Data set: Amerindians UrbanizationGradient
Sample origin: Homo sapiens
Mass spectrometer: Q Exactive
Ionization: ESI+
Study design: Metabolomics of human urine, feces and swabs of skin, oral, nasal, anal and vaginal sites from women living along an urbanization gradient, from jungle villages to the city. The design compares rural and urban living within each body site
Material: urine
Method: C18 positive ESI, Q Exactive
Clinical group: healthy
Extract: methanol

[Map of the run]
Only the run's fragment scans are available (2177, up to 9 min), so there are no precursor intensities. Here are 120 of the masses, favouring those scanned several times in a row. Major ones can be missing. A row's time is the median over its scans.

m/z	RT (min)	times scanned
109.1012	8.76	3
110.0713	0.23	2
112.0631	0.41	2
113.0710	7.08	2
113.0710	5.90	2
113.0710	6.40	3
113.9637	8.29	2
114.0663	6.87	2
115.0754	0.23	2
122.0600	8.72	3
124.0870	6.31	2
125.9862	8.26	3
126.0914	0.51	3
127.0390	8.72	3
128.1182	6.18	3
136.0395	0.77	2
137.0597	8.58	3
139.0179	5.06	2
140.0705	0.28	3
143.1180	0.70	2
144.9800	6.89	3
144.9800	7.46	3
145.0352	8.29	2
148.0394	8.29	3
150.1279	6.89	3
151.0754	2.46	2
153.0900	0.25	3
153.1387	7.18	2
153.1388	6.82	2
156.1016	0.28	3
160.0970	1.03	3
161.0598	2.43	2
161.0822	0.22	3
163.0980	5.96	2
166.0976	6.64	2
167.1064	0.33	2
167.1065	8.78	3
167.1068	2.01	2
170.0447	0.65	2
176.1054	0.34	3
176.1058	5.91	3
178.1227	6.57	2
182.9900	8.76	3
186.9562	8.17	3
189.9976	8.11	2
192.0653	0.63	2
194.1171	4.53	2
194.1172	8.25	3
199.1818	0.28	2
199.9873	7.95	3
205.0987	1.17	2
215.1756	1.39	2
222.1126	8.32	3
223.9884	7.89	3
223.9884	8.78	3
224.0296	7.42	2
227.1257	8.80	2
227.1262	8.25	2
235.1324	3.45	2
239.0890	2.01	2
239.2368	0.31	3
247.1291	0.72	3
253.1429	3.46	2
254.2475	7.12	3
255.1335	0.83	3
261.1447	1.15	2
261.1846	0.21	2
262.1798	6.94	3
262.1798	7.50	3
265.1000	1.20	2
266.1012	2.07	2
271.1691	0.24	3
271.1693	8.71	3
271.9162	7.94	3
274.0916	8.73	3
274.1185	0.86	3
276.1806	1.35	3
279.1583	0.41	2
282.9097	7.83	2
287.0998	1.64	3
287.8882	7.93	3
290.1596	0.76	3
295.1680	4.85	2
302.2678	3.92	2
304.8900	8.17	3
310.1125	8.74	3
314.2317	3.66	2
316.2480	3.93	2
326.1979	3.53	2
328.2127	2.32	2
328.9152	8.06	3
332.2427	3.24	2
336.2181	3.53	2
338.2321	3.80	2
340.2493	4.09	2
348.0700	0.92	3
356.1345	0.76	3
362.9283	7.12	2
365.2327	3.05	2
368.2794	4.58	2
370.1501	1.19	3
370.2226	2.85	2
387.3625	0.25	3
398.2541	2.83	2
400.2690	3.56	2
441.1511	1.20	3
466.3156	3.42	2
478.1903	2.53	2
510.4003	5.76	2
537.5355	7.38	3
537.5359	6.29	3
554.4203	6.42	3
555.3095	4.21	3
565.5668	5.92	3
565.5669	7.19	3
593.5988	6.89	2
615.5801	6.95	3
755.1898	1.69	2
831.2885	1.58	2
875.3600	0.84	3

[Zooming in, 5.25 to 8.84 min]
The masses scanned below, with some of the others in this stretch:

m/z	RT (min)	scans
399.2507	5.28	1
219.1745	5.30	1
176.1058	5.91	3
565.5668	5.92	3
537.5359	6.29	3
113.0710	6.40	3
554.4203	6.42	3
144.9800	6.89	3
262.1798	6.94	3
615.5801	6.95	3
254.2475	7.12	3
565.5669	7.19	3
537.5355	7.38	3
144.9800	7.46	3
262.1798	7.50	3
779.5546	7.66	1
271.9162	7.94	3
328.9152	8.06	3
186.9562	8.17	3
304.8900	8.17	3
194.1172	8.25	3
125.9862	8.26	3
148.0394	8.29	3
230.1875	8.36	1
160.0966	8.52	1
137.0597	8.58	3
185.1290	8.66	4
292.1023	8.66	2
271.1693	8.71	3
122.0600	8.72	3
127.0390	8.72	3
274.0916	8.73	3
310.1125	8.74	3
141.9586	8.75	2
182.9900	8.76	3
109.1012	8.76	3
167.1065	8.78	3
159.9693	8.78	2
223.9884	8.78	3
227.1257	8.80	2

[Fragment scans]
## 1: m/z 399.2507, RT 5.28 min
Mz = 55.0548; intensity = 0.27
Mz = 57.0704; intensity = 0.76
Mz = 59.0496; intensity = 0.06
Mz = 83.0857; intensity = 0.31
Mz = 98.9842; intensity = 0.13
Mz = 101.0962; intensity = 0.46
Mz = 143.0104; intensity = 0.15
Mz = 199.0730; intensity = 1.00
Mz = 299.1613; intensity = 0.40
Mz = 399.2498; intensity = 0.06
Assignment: Tri(butoxyethyl)phosphate, CCCCOCCOP(=O)(OCCOCCCC)OCCOCCCC; C18H39O7P, [M+H]+. No standard was run. (p = 0.97).
Assigned peaks: 55.0548 C4H7+; 57.0704 C4H9+ (piece *CCCC); 59.0496 C3H7O+; 83.0857 C6H11+; 98.9842 H4O4P+; 101.0962 C6H13O+ (piece *CCOCCCC); 143.0104 C2H8O5P+; 199.0730 C6H16O5P+; 299.1613 C12H28O6P+ (piece *OP(=O)(OCCOCCCC)OCCOCCCC); 399.2498 C18H40O7P+ precursor
Candidates for C18H39O7P [M+H]+, with the chance of each: Tri(butoxyethyl)phosphate, CCCCOCCOP(=O)(OCCOCCCC)OCCOCCCC, p=97%; not listed, p=3%

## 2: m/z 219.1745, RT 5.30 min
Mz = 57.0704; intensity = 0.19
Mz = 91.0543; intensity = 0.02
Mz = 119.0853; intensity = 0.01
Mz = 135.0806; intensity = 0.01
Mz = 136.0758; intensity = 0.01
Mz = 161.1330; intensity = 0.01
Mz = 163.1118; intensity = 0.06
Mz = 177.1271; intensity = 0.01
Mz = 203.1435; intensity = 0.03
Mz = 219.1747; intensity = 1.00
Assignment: The ion is C15H23O+. (p = 1.00).
Assigned peaks: 57.0704 C4H9+ loss of C11H14O; 91.0543 C7H7+ loss of C8H16O; 119.0853 C9H11+ loss of C6H12O; 135.0806 C9H11O+ loss of C6H12; 161.1330 C12H17+ loss of C3H6O; 163.1118 C11H15O+ loss of C4H8; 177.1271 C12H17O+ loss of C3H6; 203.1435 C14H19O+ loss of CH4; 219.1747 C15H23O+ precursor

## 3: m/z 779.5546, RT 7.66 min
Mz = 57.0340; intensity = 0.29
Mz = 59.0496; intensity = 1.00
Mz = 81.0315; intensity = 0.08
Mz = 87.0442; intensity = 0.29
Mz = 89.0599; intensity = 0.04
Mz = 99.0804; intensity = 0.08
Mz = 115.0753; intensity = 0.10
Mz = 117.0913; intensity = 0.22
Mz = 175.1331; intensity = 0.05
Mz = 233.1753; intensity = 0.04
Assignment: Small ions: 117.0913 C6H13O2+, 115.0753 C6H11O2+, 87.0442 C4H7O2+, 59.0496 C3H7O+, 57.0340 C3H5O+.

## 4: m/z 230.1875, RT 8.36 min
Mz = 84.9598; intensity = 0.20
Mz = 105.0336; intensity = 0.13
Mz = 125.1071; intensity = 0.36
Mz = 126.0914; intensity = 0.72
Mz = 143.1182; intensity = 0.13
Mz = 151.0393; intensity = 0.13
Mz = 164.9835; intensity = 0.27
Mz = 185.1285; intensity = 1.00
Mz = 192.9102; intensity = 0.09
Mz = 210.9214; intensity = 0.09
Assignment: Best ion formula, uncertain: C11H24N3O2+. The call may need more than this one scan. (p = 0.75).
Assigned peaks: 105.0336 C7H5O+; 125.1071 C7H13N2+ loss of C4H11NO2; 126.0914 C7H12NO+ loss of C4H12N2O; 143.1182 C7H15N2O+ loss of C4H9NO; 185.1285 C9H17N2O2+ loss of C2H7N

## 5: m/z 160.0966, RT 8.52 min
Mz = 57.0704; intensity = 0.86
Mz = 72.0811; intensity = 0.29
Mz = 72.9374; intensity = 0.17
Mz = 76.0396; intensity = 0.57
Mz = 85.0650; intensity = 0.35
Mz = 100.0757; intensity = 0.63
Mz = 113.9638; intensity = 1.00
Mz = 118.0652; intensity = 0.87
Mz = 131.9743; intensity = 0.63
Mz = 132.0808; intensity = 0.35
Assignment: The ion is C7H14NO3+. This ion alone may not settle the call.

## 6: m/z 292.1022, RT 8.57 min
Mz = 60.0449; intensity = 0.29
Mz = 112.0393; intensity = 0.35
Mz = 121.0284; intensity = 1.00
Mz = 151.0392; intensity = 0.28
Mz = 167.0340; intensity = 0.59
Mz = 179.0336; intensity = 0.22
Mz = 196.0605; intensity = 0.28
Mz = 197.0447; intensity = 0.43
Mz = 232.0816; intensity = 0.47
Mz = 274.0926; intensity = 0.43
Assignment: The ion is C11H18NO8+. (p = 0.99).
Assigned peaks: 60.0449 C2H6NO+; 112.0393 C5H6NO2+ loss of C6H12O6; 121.0284 C7H5O2+; 151.0392 C8H7O3+; 167.0340 C8H7O4+; 179.0336 C9H7O4+; 196.0605 C9H10NO4+; 197.0447 C9H9O5+; 232.0816 C9H14NO6+ loss of C2H4O2; 274.0926 C11H16NO7+ loss of H2O

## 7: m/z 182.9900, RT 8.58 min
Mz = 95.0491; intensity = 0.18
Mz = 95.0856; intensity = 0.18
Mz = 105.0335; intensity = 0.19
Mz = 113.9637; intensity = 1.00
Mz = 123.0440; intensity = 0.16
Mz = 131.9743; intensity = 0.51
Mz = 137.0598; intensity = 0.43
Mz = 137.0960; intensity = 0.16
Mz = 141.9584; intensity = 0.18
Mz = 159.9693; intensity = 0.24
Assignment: Likely inorganic or metal-containing ion. This scan alone may not settle the call. (p = 0.78)

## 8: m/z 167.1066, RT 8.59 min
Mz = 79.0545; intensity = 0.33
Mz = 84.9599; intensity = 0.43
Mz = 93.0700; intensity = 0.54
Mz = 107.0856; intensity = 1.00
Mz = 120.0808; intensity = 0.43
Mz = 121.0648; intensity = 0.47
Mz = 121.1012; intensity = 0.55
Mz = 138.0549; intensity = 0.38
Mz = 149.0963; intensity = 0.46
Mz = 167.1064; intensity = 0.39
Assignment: Mass differences fit H2O to 149.0963, CH2O2 to 121.1012, C2H6O to 121.0648, C2H4O2 to 107.0856. Tentative formulas, best first: C10H15O2+, score 0.90. If C10H15O2+: assigned product ions: 149.0963 C10H13O+, 121.1012 C9H13+, 121.0648 C8H9O+, 107.0856 C8H11+, 93.0700 C7H9+, 79.0545 C6H7+.

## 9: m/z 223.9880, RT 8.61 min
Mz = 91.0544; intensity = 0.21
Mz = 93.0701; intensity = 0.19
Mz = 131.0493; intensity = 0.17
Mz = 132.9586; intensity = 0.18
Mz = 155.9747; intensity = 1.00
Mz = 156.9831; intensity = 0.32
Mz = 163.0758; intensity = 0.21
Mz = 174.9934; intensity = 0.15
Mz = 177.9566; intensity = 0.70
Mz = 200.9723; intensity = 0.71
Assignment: Likely inorganic or metal-containing ion. (p = 0.80)

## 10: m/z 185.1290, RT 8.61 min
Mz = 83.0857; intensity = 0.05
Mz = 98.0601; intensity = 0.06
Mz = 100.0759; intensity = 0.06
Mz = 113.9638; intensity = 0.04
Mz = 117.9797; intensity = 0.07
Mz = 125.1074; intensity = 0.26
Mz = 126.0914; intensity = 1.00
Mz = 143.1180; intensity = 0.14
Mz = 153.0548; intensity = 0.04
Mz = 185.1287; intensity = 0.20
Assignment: Tentatively N-[3-(2-oxopyrrolidin-1-yl)propyl]acetamide, CC(=O)NCCCN1CCCC1=O or a related isomer (C9H16N2O2, [M+H]+). (p = 0.50).
Assigned peaks: 83.0857 C6H11+ loss of C3H6N2O2; 98.0601 C5H8NO+ loss of C4H9NO; 100.0759 C5H10NO+ loss of C4H7NO; 125.1074 C7H13N2+ loss of C2H4O2; 126.0914 C7H12NO+ loss of C2H5NO; 143.1180 C7H15N2O+ loss of C2H2O; 185.1287 C9H17N2O2+ precursor
Candidates for C9H16N2O2 [M+H]+, with the chance of each: N-[3-(2-oxopyrrolidin-1-yl)propyl]acetamide, CC(=O)NCCCN1CCCC1=O, p=45%; not listed, p=55%

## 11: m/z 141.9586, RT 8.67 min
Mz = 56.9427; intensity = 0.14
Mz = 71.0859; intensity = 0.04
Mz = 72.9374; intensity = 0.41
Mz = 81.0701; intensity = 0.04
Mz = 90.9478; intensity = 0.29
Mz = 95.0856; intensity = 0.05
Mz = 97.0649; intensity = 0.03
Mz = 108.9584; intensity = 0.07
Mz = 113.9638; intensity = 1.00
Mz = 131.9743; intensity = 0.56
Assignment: Likely inorganic or metal-containing ion. (p = 0.80)

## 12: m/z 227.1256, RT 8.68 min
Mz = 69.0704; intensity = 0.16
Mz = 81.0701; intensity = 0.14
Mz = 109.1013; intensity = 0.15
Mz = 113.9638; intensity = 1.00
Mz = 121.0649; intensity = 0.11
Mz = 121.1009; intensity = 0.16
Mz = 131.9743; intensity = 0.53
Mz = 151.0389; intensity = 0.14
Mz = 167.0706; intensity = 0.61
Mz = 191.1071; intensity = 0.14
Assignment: The ion is C12H19O4+. Much of the strong signal is not assigned to this ion.

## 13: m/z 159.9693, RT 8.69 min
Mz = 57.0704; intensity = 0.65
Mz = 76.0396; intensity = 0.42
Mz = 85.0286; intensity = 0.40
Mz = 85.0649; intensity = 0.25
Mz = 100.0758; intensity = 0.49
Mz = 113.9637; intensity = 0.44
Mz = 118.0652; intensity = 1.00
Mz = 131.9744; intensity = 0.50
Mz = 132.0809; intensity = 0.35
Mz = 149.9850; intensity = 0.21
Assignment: Likely iron adduct ion: FeC3H6NO3+. (p = 0.97)

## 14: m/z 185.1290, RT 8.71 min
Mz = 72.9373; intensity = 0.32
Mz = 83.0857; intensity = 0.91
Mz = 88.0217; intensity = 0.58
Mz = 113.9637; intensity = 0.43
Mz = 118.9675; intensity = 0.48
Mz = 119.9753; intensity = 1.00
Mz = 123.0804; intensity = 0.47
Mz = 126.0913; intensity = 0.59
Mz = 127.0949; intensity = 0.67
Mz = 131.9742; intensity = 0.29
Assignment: Best ion formula, uncertain: C9H17N2O2+. This scan alone may not settle the call. Much of the strong signal is not assigned to this ion.

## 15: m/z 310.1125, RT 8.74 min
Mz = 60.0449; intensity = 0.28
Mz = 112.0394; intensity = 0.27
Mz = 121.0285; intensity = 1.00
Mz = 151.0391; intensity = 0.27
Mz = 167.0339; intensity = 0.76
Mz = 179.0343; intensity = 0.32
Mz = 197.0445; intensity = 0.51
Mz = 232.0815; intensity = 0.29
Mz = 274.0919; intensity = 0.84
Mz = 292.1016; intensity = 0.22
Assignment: Putatively N-acetylneuraminate (C11H19NO9, [M+H]+): OCC(O)C(O)C1OC(O)(C(=O)O)CC(O)C1N=C(C)O Ambiguous: Aceneuramic acid (CC(=O)NC(C(O)CC(=O)C(=O)O)C(O)C(O)C(O)CO) fits too.
Assigned peaks: 60.0449 C2H6NO+; 112.0394 C5H6NO2+ loss of C6H14O7; 121.0285 C7H5O2+; 151.0391 C8H7O3+; 167.0339 C8H7O4+; 179.0343 C9H7O4+; 197.0445 C9H9O5+; 232.0815 C9H14NO6+ loss of C2H6O3; 274.0919 C11H16NO7+ loss of 2 H2O; 292.1016 C11H18NO8+ loss of H2O

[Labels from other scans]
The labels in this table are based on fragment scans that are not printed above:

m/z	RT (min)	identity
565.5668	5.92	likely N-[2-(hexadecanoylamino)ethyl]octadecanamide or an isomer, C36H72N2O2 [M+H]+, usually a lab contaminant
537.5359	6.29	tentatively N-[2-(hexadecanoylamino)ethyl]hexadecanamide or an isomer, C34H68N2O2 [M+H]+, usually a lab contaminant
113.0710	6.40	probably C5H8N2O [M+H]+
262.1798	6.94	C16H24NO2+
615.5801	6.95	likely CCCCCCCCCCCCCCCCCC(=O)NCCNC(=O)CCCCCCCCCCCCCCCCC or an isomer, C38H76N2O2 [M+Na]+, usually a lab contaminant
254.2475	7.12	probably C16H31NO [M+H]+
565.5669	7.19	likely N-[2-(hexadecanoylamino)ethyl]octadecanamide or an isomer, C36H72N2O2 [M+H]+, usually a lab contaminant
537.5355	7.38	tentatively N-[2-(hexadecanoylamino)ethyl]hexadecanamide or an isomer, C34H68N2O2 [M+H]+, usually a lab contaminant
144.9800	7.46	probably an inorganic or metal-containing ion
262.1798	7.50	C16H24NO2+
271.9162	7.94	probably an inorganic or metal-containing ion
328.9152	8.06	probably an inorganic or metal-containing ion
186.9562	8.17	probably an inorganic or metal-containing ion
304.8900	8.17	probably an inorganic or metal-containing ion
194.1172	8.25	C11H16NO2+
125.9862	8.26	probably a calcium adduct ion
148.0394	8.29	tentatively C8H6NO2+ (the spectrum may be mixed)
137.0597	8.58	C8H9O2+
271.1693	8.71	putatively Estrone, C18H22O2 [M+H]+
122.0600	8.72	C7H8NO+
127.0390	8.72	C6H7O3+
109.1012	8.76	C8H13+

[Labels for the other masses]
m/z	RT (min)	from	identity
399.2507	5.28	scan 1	Tri(butoxyethyl)phosphate, C18H39O7P [M+H]+, usually a lab contaminant
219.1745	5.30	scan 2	C15H23O+
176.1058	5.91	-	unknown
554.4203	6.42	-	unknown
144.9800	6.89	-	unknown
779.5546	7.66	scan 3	unknown
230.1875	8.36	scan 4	tentatively C11H24N3O2+
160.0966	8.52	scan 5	probably C7H14NO3+
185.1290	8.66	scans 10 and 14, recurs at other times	tentatively N-[3-(2-oxopyrrolidin-1-yl)propyl]acetamide or an isomer, C9H16N2O2 [M+H]+ (perhaps background, or a peak's tail)
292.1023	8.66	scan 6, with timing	probably [M+H-H2O]+ of the molecule that gives 310.1125 (putatively N-acetylneuraminate or an isomer)
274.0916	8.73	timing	probably [M+H-2H2O]+ of the molecule that gives 310.1125 (putatively N-acetylneuraminate or an isomer)
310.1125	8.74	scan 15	putatively N-acetylneuraminate or an isomer, C11H19NO9 [M+H]+
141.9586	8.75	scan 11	probably an inorganic or metal-containing ion
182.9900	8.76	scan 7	probably an inorganic or metal-containing ion
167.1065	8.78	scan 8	unknown
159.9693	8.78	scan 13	probably an iron adduct ion
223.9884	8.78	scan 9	probably an inorganic or metal-containing ion
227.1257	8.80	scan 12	probably C12H19O4+ (the spectrum may be mixed)

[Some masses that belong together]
- At 8.74 min, 3 masses probably come from one molecule, putatively N-acetylneuraminate or an isomer (C11H19NO9): 310.1125 [M+H]+, 292.1023 [M+H-H2O]+ and 274.0916 [M+H-2H2O]+.